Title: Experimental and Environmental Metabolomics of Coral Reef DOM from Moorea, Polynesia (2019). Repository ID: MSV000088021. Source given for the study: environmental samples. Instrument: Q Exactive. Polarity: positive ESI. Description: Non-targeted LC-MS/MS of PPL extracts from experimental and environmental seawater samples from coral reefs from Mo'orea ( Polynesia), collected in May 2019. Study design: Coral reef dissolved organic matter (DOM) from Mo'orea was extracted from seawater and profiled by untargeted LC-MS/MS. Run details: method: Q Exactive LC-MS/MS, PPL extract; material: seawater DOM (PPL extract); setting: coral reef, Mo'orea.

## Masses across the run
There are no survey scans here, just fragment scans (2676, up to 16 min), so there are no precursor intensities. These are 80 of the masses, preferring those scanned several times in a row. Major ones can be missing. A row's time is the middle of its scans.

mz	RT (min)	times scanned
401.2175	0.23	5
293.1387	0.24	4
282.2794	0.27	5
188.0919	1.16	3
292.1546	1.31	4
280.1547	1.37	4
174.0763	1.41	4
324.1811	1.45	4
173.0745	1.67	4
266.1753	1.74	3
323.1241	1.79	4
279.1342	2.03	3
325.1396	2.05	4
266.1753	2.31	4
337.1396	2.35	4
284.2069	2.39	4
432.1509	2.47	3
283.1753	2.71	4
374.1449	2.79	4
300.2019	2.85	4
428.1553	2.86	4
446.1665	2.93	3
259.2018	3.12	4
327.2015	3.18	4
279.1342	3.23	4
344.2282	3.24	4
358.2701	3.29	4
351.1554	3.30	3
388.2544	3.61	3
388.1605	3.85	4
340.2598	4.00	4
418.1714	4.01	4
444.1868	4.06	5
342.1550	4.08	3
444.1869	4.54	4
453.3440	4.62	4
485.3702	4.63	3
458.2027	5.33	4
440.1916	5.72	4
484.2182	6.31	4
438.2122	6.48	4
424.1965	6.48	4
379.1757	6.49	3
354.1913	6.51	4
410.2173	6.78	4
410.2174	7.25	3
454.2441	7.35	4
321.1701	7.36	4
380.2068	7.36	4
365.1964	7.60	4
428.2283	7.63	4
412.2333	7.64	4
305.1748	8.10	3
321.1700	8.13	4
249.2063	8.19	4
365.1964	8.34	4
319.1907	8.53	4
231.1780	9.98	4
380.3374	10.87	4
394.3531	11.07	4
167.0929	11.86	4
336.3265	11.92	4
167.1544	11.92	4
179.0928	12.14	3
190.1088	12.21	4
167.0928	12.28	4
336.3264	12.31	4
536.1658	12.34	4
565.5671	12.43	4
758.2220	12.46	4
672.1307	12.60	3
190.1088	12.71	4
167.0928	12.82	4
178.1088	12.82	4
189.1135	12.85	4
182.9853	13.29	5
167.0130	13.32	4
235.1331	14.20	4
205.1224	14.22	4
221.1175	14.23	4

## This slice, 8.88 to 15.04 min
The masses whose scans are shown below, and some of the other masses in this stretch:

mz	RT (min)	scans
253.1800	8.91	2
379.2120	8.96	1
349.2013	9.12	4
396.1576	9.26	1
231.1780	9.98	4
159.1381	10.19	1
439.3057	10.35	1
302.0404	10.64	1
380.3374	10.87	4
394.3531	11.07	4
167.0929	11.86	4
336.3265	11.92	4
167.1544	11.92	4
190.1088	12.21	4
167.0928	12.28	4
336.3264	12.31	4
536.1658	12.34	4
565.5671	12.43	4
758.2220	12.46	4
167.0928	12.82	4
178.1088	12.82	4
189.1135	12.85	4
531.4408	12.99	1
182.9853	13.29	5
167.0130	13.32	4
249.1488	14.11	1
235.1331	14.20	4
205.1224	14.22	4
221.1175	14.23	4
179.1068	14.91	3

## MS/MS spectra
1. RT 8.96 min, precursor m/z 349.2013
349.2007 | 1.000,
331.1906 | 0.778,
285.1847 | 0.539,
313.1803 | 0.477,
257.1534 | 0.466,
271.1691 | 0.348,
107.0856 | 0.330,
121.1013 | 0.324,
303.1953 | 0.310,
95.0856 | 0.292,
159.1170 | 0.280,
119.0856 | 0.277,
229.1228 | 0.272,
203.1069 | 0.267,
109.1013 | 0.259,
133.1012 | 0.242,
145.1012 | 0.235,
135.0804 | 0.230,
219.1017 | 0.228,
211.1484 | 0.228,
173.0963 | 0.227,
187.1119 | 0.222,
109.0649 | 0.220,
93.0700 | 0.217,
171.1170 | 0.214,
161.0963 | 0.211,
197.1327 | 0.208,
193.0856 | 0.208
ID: Composition C20H29O5+; not identified further. Confidence 1.00.
Peak formulas, by exact mass:
  93.0700: C7H9+
  95.0856: C7H11+
  107.0856: C8H11+
  109.0649: C7H9O+
  109.1013: C8H13+
  119.0856: C9H11+
  121.1013: C9H13+
  133.1012: C10H13+
  135.0804: C9H11O+
  145.1012: C11H13+
  159.1170: C12H15+
  161.0963: C11H13O+
  171.1170: C13H15+
  173.0963: C12H13O+
  187.1119: C13H15O+
  193.0856: C11H13O3+
  197.1327: C15H17+
  203.1069: C13H15O2+
  211.1484: C16H19+
  219.1017: C13H15O3+
  229.1228: C15H17O2+
  257.1534: C17H21O2+ loss of C3H8O3
  271.1691: C18H23O2+ loss of C2H6O3
  285.1847: C19H25O2+ loss of CH2O2 + H2O
  303.1953: C19H27O3+ loss of CH2O2
  313.1803: C20H25O3+ loss of 2 H2O
  331.1906: C20H27O4+ loss of H2O
  349.2007: precursor

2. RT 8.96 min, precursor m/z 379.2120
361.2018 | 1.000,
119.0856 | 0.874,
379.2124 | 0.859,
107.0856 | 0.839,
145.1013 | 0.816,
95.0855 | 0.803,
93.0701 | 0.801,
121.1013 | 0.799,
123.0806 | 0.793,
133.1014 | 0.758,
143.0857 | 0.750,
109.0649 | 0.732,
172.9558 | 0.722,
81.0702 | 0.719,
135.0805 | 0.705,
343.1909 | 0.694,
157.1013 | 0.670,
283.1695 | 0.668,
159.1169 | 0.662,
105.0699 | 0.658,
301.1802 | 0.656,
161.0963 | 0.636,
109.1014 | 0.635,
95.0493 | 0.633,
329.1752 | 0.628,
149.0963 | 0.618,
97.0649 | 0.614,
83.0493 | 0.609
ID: Composition C21H31O6+; not identified further. Confidence 1.00.
Peak formulas, by exact mass:
  81.0702: C6H9+
  83.0493: C5H7O+
  93.0701: C7H9+
  95.0493: C6H7O+
  95.0855: C7H11+
  97.0649: C6H9O+
  105.0699: C8H9+
  107.0856: C8H11+
  109.0649: C7H9O+
  109.1014: C8H13+
  119.0856: C9H11+
  121.1013: C9H13+
  123.0806: C8H11O+
  133.1014: C10H13+
  135.0805: C9H11O+
  143.0857: C11H11+
  145.1013: C11H13+
  149.0963: C10H13O+
  157.1013: C12H13+
  159.1169: C12H15+
  161.0963: C11H13O+
  283.1695: C19H23O2+
  301.1802: C19H25O3+ loss of C2H6O3
  329.1752: C20H25O4+
  343.1909: C21H27O4+ loss of 2 H2O
  361.2018: C21H29O5+ loss of H2O
  379.2124: precursor

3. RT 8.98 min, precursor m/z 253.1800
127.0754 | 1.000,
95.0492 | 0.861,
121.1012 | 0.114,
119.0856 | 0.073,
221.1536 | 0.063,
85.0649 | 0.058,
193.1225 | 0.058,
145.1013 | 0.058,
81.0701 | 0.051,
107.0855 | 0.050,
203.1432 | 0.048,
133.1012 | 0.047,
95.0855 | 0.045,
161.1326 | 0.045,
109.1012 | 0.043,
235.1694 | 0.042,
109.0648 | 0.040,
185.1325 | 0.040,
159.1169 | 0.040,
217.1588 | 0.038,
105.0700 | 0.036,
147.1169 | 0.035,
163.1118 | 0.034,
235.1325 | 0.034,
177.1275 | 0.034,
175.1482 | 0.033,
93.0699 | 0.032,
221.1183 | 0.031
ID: Likely formula C15H24O3 ([M+H]+, ion C15H25O3+). Confidence 0.90.
Peak formulas, by exact mass:
  81.0701: C6H9+
  85.0649: C5H9O+
  95.0492: C6H7O+
  95.0855: C7H11+
  107.0855: C8H11+
  109.0648: C7H9O+
  109.1012: C8H13+
  119.0856: C9H11+
  121.1012: C9H13+
  127.0754: C7H11O2+
  133.1012: C10H13+
  161.1326: C12H17+ loss of C3H8O3
  193.1225: C12H17O2+ loss of C3H8O
  203.1432: C14H19O+
  221.1536: C14H21O2+ loss of CH4O
  235.1694: C15H23O2+ loss of H2O

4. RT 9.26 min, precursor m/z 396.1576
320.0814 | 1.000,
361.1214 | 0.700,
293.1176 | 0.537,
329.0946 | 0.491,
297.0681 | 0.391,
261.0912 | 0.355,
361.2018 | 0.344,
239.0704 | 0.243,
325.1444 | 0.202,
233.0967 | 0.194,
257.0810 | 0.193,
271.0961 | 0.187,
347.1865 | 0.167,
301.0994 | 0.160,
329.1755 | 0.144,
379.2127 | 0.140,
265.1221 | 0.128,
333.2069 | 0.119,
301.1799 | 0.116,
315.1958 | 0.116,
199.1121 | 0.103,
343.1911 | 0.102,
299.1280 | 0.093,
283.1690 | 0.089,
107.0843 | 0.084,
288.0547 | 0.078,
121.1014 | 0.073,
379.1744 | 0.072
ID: Tentative composition C20H27ClNO5+. Confidence 0.81.
Peak formulas, by exact mass:
  121.1014: C9H13+
  199.1121: C14H15O+
  233.0967: C17H13O+
  239.0704: C12H14ClNO2+•
  257.0810: C12H16ClNO3+•
  261.0912: C15H16ClNO+•
  265.1221: C18H17O2+
  283.1690: C19H23O2+
  293.1176: C16H20ClNO2+•
  297.0681: C18H14ClO2+
  299.1280: C18H19O4+
  301.0994: C18H18ClO2+
  301.1799: C19H25O3+ loss of CH2ClNO2
  315.1958: C20H27O3+ loss of ClNO2
  320.0814: C17H17ClO4+•
  325.1444: C17H24ClNO3+•
  329.0946: C19H18ClO3+
  329.1755: C20H25O4+ loss of H2ClNO
  347.1865: C20H27O5+ loss of ClN
  361.1214: C20H22ClO4+ loss of H2O + NH3

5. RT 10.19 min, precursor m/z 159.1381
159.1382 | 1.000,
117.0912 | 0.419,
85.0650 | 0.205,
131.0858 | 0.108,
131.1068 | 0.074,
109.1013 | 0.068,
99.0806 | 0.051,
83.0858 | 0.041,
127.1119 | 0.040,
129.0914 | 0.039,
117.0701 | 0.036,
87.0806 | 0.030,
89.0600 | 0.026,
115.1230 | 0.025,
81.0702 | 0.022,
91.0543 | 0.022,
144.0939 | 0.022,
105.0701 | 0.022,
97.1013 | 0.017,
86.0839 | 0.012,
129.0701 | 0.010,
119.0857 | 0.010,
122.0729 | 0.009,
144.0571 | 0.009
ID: Likely formula C9H18O2 ([M+H]+, ion C9H19O2+). Confidence 1.00.
Peak formulas, by exact mass:
  81.0702: C6H9+
  83.0858: C6H11+ loss of C3H8O2
  85.0650: C5H9O+ loss of C4H10O
  87.0806: C5H11O+ loss of C4H8O
  99.0806: C6H11O+ loss of C3H8O
  109.1013: C8H13+
  117.0912: C6H13O2+ loss of C3H6
  127.1119: C8H15O+ loss of CH4O
  129.0914: C7H13O2+ loss of C2H6
  131.1068: C7H15O2+ loss of C2H4
  159.1382: precursor

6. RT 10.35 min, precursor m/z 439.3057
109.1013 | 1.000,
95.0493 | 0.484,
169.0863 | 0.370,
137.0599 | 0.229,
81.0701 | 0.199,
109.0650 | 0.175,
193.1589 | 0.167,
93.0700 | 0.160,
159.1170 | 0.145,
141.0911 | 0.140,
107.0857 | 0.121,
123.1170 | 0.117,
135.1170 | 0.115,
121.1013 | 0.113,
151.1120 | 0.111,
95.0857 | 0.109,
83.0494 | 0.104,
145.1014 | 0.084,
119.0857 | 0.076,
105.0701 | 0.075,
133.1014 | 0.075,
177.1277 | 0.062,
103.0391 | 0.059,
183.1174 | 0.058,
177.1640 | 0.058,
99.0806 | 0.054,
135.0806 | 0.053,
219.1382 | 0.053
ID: Composition C25H43O6+; not identified further. Confidence 0.99.
Peak formulas, by exact mass:
  81.0701: C6H9+
  83.0494: C5H7O+
  93.0700: C7H9+
  95.0493: C6H7O+
  95.0857: C7H11+
  99.0806: C6H11O+
  103.0391: C4H7O3+
  105.0701: C8H9+
  107.0857: C8H11+
  109.0650: C7H9O+
  109.1013: C8H13+
  119.0857: C9H11+
  121.1013: C9H13+
  123.1170: C9H15+
  133.1014: C10H13+
  135.0806: C9H11O+
  135.1170: C10H15+
  137.0599: C8H9O2+
  141.0911: C8H13O2+
  145.1014: C11H13+
  151.1120: C10H15O+
  159.1170: C12H15+
  169.0863: C9H13O3+
  177.1277: C12H17O+
  177.1640: C13H21+
  183.1174: C14H15+
  193.1589: C13H21O+
  219.1382: C14H19O2+

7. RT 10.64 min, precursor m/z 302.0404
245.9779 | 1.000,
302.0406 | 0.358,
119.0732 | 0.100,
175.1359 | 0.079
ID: Ion C16H13ClNOS+; neutral C16H12ClNOS, RDBE 11; structure open.
Peak formulas, by exact mass:
  119.0732: C8H9N+•
  302.0406: precursor

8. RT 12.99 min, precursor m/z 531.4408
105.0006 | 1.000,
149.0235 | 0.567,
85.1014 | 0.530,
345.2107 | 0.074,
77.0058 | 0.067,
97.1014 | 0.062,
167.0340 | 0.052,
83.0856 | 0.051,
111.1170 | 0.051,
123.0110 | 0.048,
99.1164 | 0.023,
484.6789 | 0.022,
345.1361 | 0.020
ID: Composition C34H59O4+; not identified further. Confidence 0.94. Likely class: Benzene and substituted derivatives.
Peak formulas, by exact mass:
  83.0856: C6H11+
  85.1014: C6H13+
  97.1014: C7H13+
  111.1170: C8H15+
  149.0235: C8H5O3+
  167.0340: C8H7O4+

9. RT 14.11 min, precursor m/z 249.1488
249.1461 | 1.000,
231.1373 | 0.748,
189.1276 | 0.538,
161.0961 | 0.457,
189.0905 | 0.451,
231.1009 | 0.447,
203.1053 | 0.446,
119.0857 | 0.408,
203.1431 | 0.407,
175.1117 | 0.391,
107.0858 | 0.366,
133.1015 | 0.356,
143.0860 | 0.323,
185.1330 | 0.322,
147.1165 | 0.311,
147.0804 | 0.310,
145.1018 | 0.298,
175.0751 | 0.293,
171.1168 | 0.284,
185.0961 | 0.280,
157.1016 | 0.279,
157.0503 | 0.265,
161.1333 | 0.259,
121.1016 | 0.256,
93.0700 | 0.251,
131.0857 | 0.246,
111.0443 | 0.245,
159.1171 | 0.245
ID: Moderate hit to parthenolide, C=C1C(=O)OC2C1CCC(C)=CCCC1(C)OC21; C15H20O3 as [M+H]+. The formula is firmer than the structure. Ambiguous: Damsin (C=C1C(=O)OC2C1CCC(C)C1CCC(=O)C12C) fits too.
Peak formulas, by exact mass:
  93.0700: C7H9+
  107.0858: C8H11+
  119.0857: C9H11+
  121.1016: C9H13+
  131.0857: C10H11+
  133.1015: C10H13+
  143.0860: C11H11+
  145.1018: C11H13+
  147.0804: C10H11O+
  147.1165: C11H15+
  157.1016: C12H13+ loss of C3H8O3
  159.1171: C12H15+ loss of C3H6O3
  161.0961: C11H13O+ loss of C4H8O2
  161.1333: C12H17+ loss of C3H4O3
  171.1168: C13H15+ loss of C2H6O3
  175.0751: C11H11O2+ loss of C4H10O
  175.1117: C12H15O+ loss of C3H6O2
  185.1330: C14H17+ loss of CH2O2 + H2O
  189.0905: C12H13O2+ loss of C3H8O
  189.1276: C13H17O+ loss of C2H4O2
  203.1431: C14H19O+ loss of CH2O2
  231.1373: C15H19O2+ loss of H2O
  249.1461: precursor

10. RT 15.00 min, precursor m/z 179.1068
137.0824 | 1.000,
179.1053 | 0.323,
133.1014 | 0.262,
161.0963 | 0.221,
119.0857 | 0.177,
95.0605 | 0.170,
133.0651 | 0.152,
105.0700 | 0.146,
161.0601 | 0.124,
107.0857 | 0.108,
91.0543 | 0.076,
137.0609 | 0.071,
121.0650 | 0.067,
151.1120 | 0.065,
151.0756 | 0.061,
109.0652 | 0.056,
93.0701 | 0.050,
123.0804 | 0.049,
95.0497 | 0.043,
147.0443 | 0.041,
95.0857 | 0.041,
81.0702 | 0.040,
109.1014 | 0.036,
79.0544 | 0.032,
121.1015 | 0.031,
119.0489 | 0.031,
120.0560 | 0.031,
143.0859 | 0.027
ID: Composition C11H15O2+; not identified further.

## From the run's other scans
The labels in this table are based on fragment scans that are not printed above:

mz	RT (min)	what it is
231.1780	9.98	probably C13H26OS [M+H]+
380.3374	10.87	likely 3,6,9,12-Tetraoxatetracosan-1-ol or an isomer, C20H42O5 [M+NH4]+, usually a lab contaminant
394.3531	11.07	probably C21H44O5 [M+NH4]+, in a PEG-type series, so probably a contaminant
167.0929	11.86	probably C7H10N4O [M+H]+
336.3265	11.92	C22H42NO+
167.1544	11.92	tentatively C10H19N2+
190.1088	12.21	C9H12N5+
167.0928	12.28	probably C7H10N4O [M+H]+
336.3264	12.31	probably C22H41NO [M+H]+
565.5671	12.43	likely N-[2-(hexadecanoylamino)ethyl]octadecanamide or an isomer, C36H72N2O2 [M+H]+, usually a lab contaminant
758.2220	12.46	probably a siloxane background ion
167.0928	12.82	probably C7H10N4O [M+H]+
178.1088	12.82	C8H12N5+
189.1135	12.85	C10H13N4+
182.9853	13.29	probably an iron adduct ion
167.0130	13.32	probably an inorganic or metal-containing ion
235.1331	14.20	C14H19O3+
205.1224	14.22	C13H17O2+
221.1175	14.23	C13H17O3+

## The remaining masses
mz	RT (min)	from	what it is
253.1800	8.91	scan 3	probably C15H24O3 [M+H]+
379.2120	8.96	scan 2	C21H31O6+
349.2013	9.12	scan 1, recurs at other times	C20H29O5+ (perhaps background, or a peak's tail)
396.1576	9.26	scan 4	tentatively C20H27ClNO5+
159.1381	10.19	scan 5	probably C9H18O2 [M+H]+
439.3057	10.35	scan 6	C25H43O6+
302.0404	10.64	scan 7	C16H13ClNOS+
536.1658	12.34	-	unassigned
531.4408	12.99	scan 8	C34H59O4+
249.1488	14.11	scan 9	tentatively parthenolide or an isomer, C15H20O3 [M+H]+
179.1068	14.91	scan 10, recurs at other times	probably C11H15O2+ (perhaps background, or a peak's tail)